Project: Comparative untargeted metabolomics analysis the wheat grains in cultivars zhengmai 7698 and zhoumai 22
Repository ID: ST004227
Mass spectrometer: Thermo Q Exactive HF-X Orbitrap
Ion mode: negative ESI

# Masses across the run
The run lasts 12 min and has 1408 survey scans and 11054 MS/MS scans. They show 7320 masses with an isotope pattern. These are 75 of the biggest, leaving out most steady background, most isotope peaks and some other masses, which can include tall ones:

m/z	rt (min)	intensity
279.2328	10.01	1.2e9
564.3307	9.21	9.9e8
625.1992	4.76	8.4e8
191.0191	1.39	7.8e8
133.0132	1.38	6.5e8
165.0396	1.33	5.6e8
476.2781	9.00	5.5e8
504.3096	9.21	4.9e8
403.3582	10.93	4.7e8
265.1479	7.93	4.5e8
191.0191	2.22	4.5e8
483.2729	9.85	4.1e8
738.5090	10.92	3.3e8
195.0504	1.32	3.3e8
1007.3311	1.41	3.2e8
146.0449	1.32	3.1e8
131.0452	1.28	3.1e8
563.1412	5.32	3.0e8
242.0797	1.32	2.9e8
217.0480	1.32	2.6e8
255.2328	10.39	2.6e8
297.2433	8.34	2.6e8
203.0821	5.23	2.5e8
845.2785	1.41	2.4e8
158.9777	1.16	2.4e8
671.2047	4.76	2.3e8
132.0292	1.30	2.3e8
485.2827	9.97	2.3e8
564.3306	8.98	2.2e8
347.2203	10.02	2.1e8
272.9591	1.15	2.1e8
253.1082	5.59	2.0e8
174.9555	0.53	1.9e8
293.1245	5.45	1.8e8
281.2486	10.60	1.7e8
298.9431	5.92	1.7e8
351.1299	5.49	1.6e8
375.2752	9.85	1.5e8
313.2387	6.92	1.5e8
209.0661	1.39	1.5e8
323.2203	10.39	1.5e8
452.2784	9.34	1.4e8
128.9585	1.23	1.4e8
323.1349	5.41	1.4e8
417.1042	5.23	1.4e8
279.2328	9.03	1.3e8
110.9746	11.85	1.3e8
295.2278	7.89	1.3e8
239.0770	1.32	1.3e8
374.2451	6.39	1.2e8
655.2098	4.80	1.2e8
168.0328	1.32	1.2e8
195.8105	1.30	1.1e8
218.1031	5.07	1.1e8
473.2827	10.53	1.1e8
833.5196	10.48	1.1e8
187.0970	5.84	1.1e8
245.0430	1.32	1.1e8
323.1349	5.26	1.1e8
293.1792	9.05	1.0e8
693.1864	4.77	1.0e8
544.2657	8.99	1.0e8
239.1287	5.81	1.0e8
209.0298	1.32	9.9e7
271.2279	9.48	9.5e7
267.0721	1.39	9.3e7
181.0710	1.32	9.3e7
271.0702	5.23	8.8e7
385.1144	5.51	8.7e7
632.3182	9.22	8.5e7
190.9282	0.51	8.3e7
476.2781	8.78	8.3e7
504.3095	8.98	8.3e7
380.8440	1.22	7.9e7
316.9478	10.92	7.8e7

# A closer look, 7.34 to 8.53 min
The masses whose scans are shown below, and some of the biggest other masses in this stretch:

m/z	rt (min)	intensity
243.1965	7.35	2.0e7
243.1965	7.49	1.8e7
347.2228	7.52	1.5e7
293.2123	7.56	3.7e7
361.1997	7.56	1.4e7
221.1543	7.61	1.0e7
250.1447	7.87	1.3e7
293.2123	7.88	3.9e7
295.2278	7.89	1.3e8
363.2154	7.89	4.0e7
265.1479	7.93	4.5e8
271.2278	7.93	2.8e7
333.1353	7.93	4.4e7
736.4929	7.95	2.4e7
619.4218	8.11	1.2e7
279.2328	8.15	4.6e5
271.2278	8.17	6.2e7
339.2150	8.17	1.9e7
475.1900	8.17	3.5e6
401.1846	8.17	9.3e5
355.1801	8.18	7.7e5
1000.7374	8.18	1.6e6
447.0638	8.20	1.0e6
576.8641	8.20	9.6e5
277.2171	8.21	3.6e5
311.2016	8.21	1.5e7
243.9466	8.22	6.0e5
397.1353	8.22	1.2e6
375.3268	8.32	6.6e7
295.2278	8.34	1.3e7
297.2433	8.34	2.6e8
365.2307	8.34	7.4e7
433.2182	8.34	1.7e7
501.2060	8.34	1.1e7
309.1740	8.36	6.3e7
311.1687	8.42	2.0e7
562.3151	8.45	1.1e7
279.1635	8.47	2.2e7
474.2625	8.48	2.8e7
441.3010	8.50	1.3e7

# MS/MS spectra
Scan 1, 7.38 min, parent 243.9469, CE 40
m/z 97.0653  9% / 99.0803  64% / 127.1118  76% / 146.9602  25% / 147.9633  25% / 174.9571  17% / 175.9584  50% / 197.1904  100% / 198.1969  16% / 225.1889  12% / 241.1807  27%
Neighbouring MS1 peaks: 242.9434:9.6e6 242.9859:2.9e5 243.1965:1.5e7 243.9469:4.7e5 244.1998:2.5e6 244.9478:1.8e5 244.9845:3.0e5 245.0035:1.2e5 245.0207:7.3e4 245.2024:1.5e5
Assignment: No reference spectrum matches. No confident formula. The spectrum may be mixed.

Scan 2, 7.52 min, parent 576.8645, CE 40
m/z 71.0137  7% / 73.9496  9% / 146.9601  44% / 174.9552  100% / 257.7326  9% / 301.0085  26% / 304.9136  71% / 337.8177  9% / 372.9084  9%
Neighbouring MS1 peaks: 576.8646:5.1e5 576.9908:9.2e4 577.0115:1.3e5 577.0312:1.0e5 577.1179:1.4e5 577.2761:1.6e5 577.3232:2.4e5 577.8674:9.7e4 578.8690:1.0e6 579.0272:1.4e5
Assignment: Likely inorganic or metal-containing ion. Estimated probability 0.80. The spectrum may be mixed.

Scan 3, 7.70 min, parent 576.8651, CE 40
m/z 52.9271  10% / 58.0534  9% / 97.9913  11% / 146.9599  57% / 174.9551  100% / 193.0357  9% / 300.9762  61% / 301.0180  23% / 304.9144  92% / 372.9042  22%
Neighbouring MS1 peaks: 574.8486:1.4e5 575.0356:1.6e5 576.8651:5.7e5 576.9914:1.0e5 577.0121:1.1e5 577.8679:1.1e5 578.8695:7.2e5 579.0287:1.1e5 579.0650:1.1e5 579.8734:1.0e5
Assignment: Likely inorganic or metal-containing ion. Estimated probability 0.80.

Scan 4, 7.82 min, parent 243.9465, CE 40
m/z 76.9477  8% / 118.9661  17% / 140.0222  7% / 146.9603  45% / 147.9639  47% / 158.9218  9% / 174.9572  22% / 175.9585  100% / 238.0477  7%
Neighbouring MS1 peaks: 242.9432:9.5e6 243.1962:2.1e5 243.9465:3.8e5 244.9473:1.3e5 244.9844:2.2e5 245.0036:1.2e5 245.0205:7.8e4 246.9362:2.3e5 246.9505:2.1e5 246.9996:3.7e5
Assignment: Likely inorganic or metal-containing ion. Estimated probability 0.80.

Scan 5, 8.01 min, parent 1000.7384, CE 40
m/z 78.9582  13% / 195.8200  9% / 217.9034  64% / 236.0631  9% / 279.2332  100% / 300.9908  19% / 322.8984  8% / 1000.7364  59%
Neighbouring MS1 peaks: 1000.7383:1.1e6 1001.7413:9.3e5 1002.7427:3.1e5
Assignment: Ion formula probably C59H103NO9P-.

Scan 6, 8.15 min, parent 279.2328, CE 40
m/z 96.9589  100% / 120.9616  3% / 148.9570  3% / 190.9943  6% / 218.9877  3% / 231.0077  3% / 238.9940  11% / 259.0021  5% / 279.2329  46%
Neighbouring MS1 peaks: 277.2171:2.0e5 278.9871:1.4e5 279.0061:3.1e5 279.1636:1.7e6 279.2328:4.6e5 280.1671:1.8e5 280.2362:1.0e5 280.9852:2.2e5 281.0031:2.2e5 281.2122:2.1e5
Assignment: Ion formula probably C18H31O2-. The spectrum may be mixed.

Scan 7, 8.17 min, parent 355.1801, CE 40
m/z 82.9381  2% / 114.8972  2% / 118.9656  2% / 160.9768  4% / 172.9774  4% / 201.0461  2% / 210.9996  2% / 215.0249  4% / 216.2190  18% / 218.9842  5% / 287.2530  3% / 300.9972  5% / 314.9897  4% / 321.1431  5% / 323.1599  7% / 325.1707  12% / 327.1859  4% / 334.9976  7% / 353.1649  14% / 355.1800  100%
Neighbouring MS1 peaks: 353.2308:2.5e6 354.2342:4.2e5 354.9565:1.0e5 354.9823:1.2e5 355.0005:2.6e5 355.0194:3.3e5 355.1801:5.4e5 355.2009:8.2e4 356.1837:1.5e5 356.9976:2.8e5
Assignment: Ion formula probably C21H24FN2O2-. The spectrum may be mixed.

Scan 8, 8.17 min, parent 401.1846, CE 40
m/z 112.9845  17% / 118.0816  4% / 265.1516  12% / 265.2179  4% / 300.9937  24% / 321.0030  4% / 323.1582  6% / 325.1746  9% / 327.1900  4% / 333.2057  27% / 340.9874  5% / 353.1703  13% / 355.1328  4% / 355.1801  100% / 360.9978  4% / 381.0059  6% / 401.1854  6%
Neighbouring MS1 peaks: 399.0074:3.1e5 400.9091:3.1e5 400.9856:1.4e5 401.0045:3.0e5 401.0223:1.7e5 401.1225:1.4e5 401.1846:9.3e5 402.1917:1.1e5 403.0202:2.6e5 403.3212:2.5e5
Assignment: Likely metal adduct ion. Estimated probability 0.55. The spectrum may be mixed.

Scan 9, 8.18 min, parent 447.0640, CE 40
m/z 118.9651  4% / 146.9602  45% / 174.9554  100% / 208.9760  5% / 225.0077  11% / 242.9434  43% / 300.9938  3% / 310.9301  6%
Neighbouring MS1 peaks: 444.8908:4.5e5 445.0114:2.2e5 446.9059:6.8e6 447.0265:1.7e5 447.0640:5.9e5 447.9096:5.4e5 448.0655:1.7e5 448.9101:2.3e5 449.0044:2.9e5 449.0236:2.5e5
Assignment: Likely inorganic or metal-containing ion. Estimated probability 0.80. The spectrum may be mixed.

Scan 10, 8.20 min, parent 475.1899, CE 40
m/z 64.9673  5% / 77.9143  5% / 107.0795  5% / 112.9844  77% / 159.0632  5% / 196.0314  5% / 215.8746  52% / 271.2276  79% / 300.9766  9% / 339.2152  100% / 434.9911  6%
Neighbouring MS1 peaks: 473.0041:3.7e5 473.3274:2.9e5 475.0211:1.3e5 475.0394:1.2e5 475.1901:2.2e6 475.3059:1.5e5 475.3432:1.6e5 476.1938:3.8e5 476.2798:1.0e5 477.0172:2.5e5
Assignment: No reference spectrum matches. Candidate ion formulas, none certain: C25H32FN2O2S2- 0.29.

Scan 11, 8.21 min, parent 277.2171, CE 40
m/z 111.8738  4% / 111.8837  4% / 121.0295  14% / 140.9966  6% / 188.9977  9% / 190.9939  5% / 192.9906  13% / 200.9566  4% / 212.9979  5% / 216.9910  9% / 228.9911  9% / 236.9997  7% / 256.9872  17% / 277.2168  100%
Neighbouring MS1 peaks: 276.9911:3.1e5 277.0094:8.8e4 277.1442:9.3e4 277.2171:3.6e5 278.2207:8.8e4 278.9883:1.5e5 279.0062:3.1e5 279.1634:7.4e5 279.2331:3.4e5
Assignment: Ion formula probably C18H29O2-. This scan alone may not settle the call. The spectrum may be mixed.

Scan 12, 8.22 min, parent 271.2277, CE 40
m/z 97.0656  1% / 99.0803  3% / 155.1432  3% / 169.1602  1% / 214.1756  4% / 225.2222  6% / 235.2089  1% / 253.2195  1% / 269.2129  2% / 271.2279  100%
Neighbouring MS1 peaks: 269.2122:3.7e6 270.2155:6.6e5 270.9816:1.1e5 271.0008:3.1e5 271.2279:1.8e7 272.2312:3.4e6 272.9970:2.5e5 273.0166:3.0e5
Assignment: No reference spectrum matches. No confident formula.

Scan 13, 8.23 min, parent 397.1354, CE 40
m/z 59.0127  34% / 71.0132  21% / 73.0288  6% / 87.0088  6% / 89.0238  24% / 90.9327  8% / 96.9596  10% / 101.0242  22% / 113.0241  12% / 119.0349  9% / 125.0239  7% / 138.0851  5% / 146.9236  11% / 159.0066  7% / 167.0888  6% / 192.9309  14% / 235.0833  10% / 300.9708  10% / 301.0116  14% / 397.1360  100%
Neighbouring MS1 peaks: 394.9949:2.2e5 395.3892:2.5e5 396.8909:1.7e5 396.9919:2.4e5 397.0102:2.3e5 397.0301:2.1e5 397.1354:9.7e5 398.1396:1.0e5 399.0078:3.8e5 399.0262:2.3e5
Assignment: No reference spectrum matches. No confident formula. Losses from the precursor: C12H20O10 to 73.0288.

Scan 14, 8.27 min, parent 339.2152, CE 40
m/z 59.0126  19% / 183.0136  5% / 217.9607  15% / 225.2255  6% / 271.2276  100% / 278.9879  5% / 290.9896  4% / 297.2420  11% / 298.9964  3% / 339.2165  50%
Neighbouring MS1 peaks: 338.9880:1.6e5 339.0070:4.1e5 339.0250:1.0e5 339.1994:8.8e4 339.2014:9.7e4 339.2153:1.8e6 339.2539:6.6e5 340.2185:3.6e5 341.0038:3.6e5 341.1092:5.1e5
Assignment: The ion is C17H32NaO5-. Another ion of the same compound would help confirm this.

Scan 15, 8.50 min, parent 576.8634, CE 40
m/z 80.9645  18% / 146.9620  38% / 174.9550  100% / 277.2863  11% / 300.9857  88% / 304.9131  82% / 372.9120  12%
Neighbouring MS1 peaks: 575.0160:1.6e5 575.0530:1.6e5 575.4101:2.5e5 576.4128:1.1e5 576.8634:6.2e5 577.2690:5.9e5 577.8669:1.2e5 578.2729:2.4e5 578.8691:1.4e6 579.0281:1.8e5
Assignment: Likely inorganic or metal-containing ion. Estimated probability 0.80. The spectrum may be mixed.

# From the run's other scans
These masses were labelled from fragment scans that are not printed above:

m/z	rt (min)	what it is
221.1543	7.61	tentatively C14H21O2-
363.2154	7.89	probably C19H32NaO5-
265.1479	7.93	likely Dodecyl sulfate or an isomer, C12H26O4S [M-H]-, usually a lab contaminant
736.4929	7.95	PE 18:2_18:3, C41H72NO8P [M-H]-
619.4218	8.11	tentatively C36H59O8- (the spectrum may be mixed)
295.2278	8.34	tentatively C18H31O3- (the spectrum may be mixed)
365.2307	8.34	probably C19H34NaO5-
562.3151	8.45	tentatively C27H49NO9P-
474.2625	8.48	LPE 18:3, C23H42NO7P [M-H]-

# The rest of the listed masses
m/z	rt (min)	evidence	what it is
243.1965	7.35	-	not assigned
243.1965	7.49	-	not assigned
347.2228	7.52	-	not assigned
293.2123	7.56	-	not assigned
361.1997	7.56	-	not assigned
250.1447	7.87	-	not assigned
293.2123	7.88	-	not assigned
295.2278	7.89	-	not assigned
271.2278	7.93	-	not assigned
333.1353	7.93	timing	probably [M-H+HCOONa]- of the molecule that gives 265.1479 (likely Dodecyl sulfate or an isomer), usually a lab contaminant
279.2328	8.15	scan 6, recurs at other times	tentatively C18H31O2- (the spectrum may be mixed) (perhaps background, or a peak's tail)
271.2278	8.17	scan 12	not assigned
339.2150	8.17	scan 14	probably C17H32NaO5-
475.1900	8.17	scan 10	not assigned
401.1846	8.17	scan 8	probably a metal adduct ion
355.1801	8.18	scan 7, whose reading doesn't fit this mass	not assigned
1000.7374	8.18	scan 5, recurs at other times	tentatively C59H103NO9P- (perhaps background, or a peak's tail)
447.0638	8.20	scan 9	probably an inorganic or metal-containing ion
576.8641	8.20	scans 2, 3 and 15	probably an inorganic or metal-containing ion
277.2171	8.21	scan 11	tentatively C18H29O2- (the spectrum may be mixed)
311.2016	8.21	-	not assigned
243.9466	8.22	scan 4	probably an inorganic or metal-containing ion
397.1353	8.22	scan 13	not assigned
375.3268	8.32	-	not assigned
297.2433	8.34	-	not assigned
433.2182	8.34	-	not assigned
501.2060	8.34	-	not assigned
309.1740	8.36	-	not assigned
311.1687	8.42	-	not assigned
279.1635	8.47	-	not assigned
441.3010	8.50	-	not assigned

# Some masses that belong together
- At 7.93 min, 2 masses probably come from one molecule, likely Dodecyl sulfate or an isomer (C12H26O4S), usually a lab contaminant: 265.1479 [M-H]- and 333.1353 [M-H+HCOONa]-.